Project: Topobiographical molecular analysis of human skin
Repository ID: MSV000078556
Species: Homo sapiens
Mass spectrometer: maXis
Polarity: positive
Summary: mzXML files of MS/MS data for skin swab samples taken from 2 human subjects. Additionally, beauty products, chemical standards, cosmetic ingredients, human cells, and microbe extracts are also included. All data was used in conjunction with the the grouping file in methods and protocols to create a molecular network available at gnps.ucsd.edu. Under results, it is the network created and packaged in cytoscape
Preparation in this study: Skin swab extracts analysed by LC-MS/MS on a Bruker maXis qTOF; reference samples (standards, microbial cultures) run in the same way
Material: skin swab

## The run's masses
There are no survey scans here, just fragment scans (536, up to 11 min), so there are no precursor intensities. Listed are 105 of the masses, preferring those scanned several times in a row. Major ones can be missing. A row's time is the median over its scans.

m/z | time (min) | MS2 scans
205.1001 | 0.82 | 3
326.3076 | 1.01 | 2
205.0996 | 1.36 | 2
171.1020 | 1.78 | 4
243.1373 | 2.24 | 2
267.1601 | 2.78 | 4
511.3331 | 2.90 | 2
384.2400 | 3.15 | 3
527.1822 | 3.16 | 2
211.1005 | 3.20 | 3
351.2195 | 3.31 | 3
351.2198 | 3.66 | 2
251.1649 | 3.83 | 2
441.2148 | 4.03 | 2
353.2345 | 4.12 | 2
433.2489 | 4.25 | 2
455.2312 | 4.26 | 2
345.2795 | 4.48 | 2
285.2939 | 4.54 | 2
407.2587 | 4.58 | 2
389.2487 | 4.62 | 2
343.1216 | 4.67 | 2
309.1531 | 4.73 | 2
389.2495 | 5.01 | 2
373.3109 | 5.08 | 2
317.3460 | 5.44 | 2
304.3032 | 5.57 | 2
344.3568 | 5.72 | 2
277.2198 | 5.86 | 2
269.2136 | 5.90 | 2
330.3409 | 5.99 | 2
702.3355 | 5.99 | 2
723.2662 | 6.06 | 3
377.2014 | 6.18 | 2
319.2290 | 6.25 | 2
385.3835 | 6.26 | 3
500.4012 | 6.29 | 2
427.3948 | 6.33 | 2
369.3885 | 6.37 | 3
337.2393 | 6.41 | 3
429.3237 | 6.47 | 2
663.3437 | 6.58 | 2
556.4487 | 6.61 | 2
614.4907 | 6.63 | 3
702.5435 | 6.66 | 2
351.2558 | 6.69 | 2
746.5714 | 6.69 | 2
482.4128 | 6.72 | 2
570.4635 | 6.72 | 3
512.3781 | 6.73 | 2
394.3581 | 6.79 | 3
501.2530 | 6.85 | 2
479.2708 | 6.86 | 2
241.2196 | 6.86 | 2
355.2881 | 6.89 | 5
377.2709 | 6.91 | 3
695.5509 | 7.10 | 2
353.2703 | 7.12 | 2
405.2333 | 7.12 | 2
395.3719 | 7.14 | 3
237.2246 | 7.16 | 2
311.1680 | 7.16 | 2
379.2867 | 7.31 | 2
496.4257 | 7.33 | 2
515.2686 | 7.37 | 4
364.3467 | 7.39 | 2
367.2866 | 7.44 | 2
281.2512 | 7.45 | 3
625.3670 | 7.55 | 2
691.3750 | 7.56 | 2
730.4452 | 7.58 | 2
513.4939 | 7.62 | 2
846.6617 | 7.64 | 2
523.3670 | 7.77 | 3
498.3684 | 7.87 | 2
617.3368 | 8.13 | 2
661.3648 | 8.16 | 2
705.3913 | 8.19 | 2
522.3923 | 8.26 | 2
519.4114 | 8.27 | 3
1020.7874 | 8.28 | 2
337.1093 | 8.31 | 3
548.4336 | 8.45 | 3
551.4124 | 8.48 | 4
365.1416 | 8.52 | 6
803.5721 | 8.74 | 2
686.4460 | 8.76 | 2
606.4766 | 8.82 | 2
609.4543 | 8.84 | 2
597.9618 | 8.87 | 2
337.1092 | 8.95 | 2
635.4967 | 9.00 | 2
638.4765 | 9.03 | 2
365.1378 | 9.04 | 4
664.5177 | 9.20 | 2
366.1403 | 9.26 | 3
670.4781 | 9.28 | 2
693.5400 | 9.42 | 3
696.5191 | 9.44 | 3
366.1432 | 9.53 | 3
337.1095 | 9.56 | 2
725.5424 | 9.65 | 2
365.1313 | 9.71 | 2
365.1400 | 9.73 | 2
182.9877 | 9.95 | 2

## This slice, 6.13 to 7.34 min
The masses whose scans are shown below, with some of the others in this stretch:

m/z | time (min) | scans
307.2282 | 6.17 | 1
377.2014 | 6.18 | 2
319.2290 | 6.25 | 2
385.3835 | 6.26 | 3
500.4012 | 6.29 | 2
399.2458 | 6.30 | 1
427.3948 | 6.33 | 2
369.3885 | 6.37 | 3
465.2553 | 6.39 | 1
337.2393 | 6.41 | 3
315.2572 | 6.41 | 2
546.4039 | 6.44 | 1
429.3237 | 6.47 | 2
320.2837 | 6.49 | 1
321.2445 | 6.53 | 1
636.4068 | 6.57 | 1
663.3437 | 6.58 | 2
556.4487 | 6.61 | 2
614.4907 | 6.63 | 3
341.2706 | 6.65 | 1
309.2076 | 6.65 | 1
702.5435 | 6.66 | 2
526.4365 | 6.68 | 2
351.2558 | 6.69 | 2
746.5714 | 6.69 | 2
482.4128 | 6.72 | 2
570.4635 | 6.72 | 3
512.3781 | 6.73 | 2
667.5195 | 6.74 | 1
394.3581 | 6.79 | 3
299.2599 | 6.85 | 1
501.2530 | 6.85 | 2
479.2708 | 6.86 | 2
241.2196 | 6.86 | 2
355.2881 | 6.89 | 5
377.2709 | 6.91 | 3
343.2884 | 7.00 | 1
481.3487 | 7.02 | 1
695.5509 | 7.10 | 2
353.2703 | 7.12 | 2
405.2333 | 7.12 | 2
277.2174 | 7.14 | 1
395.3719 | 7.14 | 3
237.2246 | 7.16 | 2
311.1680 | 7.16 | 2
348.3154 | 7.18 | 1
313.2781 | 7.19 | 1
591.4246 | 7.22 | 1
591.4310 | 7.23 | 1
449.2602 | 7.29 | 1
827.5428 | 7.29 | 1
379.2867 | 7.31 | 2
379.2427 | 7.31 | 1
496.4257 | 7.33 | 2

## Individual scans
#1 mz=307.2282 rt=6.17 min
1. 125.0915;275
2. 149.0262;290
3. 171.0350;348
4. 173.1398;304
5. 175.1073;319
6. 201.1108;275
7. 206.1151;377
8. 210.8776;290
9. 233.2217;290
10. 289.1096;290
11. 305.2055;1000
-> Best ion formula, uncertain: C19H31O3+. This scan alone may not settle the call.

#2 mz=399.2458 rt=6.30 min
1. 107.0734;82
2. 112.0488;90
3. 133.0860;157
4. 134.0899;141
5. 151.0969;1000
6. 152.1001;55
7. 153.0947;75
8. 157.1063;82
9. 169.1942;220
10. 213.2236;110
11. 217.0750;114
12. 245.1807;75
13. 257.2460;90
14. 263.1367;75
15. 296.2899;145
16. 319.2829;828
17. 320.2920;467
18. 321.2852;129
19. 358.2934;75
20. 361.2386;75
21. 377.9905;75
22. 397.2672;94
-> Best ion formula, uncertain: C18H40O7P+. This scan alone may not settle the call. Confidence 0.56.
Annotated peaks:
  133.0860: C6H13O3+
  151.0969: C6H15O4+
  169.1942: C12H25+
  257.2460: C16H33O2+
  319.2829: C18H39O4+ (loss of HPO3)

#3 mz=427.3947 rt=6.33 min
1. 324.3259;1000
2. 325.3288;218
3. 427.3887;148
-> [M+H]+ of C25H50N2O3; a weak lead is carboxymethyl-dimethyl-[3-(octadecanoylamino)propyl]azanium, CCCCCCCCCCCCCCCCCC(=O)NCCC[N+](C)(C)CC(=O)[O-] or something close to it. Confidence 0.69.
Annotated peaks:
  324.3259: C21H42NO+
  427.3887: C25H51N2O3+ precursor

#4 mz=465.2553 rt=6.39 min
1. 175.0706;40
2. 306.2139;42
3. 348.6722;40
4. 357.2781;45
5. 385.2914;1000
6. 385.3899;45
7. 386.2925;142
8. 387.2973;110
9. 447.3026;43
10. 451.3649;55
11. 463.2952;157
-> Best ion formula, uncertain: C20H43NaO8P+. This ion alone may not settle the call. Confidence 0.60.
Annotated peaks:
  385.2914: C20H42NaO5+ (loss of HPO3)

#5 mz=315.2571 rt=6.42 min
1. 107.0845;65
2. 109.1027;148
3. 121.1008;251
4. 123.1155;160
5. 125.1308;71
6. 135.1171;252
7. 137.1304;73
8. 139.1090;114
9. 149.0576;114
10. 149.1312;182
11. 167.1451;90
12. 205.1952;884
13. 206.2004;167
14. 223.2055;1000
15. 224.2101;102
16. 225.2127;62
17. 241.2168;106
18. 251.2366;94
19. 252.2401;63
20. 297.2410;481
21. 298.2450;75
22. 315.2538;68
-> C18H35O4+; most likely C18H34O4 as [M+H]+. No structure assigned. Confidence 0.94. Class: Glycerolipids.
Annotated peaks:
  107.0845: C8H11+
  121.1008: C9H13+
  123.1155: C9H15+
  125.1308: C9H17+
  135.1171: C10H15+
  137.1304: C10H17+
  139.1090: C9H15O+
  149.1312: C11H17+
  205.1952: C15H25+
  223.2055: C15H27O+ (loss of C3H8O3)
  241.2168: C15H29O2+ (loss of C3H6O2)
  251.2366: C17H31O+ (loss of CH2O2 + H2O)
  297.2410: C18H33O3+ (loss of H2O)
  315.2538: C18H35O4+ precursor

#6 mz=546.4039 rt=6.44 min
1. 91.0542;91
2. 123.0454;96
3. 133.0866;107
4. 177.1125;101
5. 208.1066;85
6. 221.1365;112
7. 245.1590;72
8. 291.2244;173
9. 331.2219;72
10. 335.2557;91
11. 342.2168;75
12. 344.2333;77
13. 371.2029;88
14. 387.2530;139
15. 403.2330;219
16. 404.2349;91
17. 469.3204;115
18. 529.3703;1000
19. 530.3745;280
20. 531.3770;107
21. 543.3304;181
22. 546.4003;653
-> C29H56NO8+; most likely C29H52O8 as [M+NH4]+. No structure assigned. This scan alone may not settle the call. Confidence 0.71.
Annotated peaks:
  91.0542: C7H7+
  403.2330: C20H35O8+
  529.3703: C29H53O8+ (loss of NH3)
  546.4003: C29H56NO8+ precursor

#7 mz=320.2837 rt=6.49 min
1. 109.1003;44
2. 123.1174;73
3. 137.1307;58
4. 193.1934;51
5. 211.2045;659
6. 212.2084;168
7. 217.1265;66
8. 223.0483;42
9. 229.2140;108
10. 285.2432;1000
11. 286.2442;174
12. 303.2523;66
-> Likely the lipid MG 14:0 (C17H34O4, [M+NH4]+). Confidence 0.86.
Annotated peaks:
  109.1003: C8H13+
  123.1174: C9H15+
  137.1307: C10H17+
  193.1934: C14H25+
  211.2045: C14H27O+
  229.2140: C14H29O2+ (loss of C3H9NO2)
  285.2432: C17H33O3+ (loss of H2O + NH3)
  303.2523: C17H35O4+ (loss of NH3)

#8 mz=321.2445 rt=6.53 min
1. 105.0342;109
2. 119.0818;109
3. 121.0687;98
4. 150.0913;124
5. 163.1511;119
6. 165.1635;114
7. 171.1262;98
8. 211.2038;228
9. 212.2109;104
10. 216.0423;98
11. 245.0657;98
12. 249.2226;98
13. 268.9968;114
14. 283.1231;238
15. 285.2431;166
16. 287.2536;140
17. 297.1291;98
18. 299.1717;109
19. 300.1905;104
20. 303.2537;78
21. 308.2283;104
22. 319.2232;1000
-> Best ion formula, uncertain: C20H33O3+. This scan alone may not settle the call.

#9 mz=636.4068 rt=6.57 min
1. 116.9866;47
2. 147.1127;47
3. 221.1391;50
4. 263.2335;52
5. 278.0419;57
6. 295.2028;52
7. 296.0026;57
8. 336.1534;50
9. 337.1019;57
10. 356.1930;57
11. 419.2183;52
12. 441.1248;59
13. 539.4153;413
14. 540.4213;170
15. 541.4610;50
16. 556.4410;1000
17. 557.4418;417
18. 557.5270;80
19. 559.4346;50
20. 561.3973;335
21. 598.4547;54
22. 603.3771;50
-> Best ion formula, uncertain: C28H62NO12S+.

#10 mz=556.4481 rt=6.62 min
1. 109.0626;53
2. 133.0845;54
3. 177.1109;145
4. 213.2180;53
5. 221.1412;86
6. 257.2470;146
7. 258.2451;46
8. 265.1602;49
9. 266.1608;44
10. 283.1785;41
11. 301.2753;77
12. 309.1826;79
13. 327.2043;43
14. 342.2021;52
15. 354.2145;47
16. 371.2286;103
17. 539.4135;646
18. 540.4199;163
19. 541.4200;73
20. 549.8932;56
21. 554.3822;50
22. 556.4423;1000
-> [M+NH4]+ of C28H58O9; a weak lead is Octaethylene glycol monododecyl ether, CCCCCCCCCCCCOCCOCCOCCOCCOCCOCCOCCOCCO or something close to it. Confidence 0.57. Class: Organooxygen compounds.
Annotated peaks:
  109.0626: C7H9O+
  133.0845: C6H13O3+
  177.1109: C8H17O4+
  213.2180: C14H29O+
  257.2470: C16H33O2+
  266.1608: C11H24NO6+
  371.2286: C16H35O9+
  539.4135: C28H59O9+ (loss of NH3)
  556.4423: C28H62NO9+ precursor

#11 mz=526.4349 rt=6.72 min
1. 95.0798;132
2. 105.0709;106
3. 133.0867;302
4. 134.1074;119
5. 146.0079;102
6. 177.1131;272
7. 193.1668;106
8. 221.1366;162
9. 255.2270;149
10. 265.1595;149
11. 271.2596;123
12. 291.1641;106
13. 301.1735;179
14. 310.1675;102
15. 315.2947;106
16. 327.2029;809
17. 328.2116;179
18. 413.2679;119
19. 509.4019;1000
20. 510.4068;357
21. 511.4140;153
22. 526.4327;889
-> Best ion formula, uncertain: C27H60NO8+. This scan alone may not settle the call. Confidence 0.71.
Annotated peaks:
  105.0709: C8H9+
  271.2596: C17H35O2+
  327.2029: C14H31O8+
  509.4019: C27H57O8+ (loss of NH3)
  526.4327: C27H60NO8+ precursor

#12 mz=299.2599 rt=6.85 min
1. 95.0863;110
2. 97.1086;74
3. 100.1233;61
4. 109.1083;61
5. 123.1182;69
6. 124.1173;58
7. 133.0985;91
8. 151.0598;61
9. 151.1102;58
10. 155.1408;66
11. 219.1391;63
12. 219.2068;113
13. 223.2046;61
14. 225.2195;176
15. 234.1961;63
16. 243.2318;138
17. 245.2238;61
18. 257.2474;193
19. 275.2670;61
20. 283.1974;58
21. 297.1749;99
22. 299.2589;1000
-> Best ion formula, uncertain: C18H35O3+. This scan alone may not settle the call.

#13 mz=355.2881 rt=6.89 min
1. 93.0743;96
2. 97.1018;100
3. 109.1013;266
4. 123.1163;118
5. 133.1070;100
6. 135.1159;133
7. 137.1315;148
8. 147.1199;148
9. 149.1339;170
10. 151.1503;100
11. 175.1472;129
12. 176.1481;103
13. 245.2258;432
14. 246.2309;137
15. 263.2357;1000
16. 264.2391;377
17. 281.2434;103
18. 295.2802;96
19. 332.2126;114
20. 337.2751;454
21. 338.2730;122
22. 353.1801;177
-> Tentatively the lipid MG 18:2 (C21H38O4, [M+H]+). Confidence 0.52.
Annotated peaks:
  97.1018: C7H13+
  109.1013: C8H13+
  123.1163: C9H15+
  135.1159: C10H15+
  137.1315: C10H17+
  175.1472: C13H19+
  245.2258: C18H29+
  263.2357: C18H31O+ (loss of C3H8O3)
  281.2434: C18H33O2+ (loss of C3H6O2)
  337.2751: C21H37O3+ (loss of H2O)

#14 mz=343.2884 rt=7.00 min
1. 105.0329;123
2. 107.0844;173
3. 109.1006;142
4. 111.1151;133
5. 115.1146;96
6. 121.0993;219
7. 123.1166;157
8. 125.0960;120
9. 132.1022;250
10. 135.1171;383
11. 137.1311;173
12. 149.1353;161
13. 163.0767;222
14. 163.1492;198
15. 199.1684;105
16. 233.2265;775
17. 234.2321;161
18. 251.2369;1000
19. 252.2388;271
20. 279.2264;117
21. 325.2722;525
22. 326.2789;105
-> Tentatively the lipid MG 17:1 (C20H38O4, [M+H]+). Confidence 0.58.
Annotated peaks:
  105.0329: C7H5O+
  107.0844: C8H11+
  109.1006: C8H13+
  111.1151: C8H15+
  121.0993: C9H13+
  123.1166: C9H15+
  125.0960: C8H13O+
  135.1171: C10H15+
  137.1311: C10H17+
  163.1492: C12H19+
  199.1684: C12H23O2+
  233.2265: C17H29+
  251.2369: C17H31O+ (loss of C3H8O3)
  325.2722: C20H37O3+ (loss of H2O)

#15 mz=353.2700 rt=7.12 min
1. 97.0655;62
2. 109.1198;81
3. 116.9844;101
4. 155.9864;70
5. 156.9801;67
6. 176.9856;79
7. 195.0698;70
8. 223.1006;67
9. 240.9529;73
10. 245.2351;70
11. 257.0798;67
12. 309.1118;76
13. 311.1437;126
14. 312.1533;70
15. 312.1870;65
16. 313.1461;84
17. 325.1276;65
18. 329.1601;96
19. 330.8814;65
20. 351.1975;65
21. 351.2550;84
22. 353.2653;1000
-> Best ion formula, uncertain: C21H37O4+. This scan alone may not settle the call.

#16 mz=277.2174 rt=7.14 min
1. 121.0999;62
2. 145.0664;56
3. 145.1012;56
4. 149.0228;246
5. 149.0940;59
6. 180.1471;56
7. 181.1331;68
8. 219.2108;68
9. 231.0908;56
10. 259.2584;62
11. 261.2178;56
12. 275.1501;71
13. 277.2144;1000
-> Best ion formula, uncertain: C18H29O2+. This scan alone may not settle the call.

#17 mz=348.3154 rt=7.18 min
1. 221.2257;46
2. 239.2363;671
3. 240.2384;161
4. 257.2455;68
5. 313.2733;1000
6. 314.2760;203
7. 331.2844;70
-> Tentatively the lipid MG 16:0 (C19H38O4, [M+NH4]+). Confidence 0.54.
Annotated peaks:
  221.2257: C16H29+
  239.2363: C16H31O+
  257.2455: C16H33O2+ (loss of C3H9NO2)
  313.2733: C19H37O3+ (loss of H2O + NH3)
  331.2844: C19H39O4+ (loss of NH3)

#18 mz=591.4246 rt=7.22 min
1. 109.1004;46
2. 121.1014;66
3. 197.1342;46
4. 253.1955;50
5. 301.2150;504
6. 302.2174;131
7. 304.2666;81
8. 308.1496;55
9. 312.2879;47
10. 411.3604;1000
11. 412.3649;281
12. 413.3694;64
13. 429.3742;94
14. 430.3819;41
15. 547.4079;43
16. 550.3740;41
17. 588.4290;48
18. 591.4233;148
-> Best ion formula, uncertain: C35H59O7+. Confidence 0.59.
Annotated peaks:
  109.1004: C8H13+
  121.1014: C9H13+
  253.1955: C19H25+
  301.2150: C20H29O2+
  411.3604: C29H47O+
  429.3742: C29H49O2+
  591.4233: C35H59O7+ precursor

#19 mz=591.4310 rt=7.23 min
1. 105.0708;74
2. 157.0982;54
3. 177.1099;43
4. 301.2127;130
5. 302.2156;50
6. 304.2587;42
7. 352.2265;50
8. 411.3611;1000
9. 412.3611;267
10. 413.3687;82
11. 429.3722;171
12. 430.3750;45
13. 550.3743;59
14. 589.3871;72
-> Best ion formula, uncertain: C35H59O7+. This scan alone may not settle the call. Confidence 0.69.
Candidates for C35H58O7 [M+H]+, with the chance of each:
  CCC(CCC(C)C1CCC2C3C(=O)C=C4CC(OC5OC(CO)C(O)C(O)C5O)CCC4(C)C3CCC12C)C(C)C 28%
  none of these 72%
Annotated peaks:
  105.0708: C8H9+
  301.2127: C20H29O2+
  411.3611: C29H47O+
  429.3722: C29H49O2+

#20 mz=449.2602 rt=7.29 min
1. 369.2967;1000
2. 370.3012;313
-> Likely 2-[2-(2-tetradecoxyethoxy)ethoxy]ethyl hydrogen sulfate, CCCCCCCCCCCCCCOCCOCCOCCOS(=O)(=O)O or a close isomer (C20H42O7S, [M+Na]+). Confidence 0.77.
Annotated peaks:
  369.2967: C20H42NaO4+ (loss of SO3)

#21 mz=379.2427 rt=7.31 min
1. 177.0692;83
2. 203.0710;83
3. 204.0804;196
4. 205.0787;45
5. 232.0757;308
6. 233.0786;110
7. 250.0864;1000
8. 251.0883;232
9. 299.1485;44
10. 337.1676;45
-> [M+NH4]+ of C24H27NO2, probably Octocrylene, CCCCC(CC)COC(=O)C(C#N)=C(c1ccccc1)c1ccccc1. Confidence 0.76. Class: Benzene and substituted derivatives.
Candidates for C24H27NO2 [M+NH4]+, with the chance of each:
  Octocrylene, CCCCC(CC)COC(=O)C(C#N)=C(c1ccccc1)c1ccccc1 76%
  octan-2-yl 2-cyano-3,3-diphenylprop-2-enoate, CCCCCCC(C)OC(=O)C(C#N)=C(c1ccccc1)c1ccccc1 4%
  none of these 20%
Annotated peaks:
  177.0692: C14H9+
  204.0804: C15H10N+ (*C(C#N)=C(c1ccccc1)c1ccccc1)
  250.0864: C16H12NO2+ (*OC(=O)C(C#N)=C(c1ccccc1)c1ccccc1)

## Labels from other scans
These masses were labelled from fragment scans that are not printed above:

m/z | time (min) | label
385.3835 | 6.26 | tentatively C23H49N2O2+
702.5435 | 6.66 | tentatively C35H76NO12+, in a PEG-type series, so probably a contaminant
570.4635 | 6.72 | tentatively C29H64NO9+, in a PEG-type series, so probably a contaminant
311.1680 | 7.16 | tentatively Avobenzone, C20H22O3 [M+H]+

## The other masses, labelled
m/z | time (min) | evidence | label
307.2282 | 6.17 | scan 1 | tentatively C19H31O3+
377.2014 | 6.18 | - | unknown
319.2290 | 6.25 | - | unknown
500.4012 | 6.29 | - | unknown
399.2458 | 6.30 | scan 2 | tentatively C18H40O7P+
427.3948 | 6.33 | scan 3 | tentatively carboxymethyl-dimethyl-[3-(octadecanoylamino)propyl]azanium or an isomer, C25H50N2O3 [M+H]+, usually a lab contaminant
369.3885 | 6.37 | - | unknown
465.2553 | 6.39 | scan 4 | tentatively C20H43NaO8P+
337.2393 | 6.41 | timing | probably [M+Na]+ of the molecule that gives 315.2572 (C18H34O4)
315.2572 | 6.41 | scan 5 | probably C18H34O4 [M+H]+
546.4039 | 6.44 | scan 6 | probably C29H52O8 [M+NH4]+
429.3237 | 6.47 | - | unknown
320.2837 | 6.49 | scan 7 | likely MG 14:0, C17H34O4 [M+NH4]+
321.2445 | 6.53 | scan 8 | tentatively C20H33O3+
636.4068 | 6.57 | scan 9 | tentatively C28H62NO12S+
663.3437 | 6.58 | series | likely a PEG-type polymer or detergent, one of a series with steps of C2H4O
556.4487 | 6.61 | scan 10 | tentatively Octaethylene glycol monododecyl ether or an isomer, C28H58O9 [M+NH4]+, usually a lab contaminant
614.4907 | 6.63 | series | likely a PEG-type polymer or detergent, one of a series with steps of C2H4O
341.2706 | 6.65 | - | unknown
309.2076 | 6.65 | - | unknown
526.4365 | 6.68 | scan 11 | tentatively C27H60NO8+, in a PEG-type series, so probably a contaminant
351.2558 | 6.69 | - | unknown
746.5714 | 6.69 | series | likely a PEG-type polymer or detergent, one of a series with steps of C2H4O
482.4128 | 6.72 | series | likely a PEG-type polymer or detergent, one of a series with steps of C2H4O
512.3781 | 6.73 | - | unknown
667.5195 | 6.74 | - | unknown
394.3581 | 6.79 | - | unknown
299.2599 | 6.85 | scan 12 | tentatively C18H35O3+
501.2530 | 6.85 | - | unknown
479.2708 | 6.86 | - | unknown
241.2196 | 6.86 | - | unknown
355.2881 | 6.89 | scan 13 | tentatively MG 18:2, C21H38O4 [M+H]+
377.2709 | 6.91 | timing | probably [M+Na]+ of the molecule that gives 355.2881 (tentatively MG 18:2)
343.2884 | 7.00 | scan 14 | tentatively MG 17:1, C20H38O4 [M+H]+
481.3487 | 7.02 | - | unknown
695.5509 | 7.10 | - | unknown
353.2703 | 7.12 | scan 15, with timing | tentatively C21H37O4+, though it may just be [M+Na]+ of the molecule that gives 348.3154 (tentatively MG 16:0)
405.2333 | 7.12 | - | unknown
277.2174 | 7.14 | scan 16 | tentatively C18H29O2+
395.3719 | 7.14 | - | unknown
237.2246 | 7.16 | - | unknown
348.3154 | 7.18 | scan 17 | tentatively MG 16:0, C19H38O4 [M+NH4]+
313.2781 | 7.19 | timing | probably [M+H-H2O]+ of the molecule that gives 348.3154 (tentatively MG 16:0)
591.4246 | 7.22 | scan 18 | tentatively C35H59O7+
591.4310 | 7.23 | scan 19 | tentatively C35H59O7+
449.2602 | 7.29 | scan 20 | likely 2-[2-(2-tetradecoxyethoxy)ethoxy]ethyl hydrogen sulfate or an isomer, C20H42O7S [M+Na]+, usually a lab contaminant
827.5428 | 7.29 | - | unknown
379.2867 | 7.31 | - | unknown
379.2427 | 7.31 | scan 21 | likely Octocrylene, C24H27NO2 [M+NH4]+, usually a lab contaminant
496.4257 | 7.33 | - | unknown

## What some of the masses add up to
- At 6.41 min, 2 masses probably come from one molecule, C18H34O4: 315.2572 [M+H]+ and 337.2393 [M+Na]+.
- At 6.89 min, 2 masses probably come from one molecule, tentatively MG 18:2 (C21H38O4): 355.2881 [M+H]+ and 377.2709 [M+Na]+.
- At 7.18 min, 2 masses probably come from one molecule, tentatively MG 16:0 (C19H38O4): 348.3154 [M+NH4]+ and 313.2781 [M+H-H2O]+.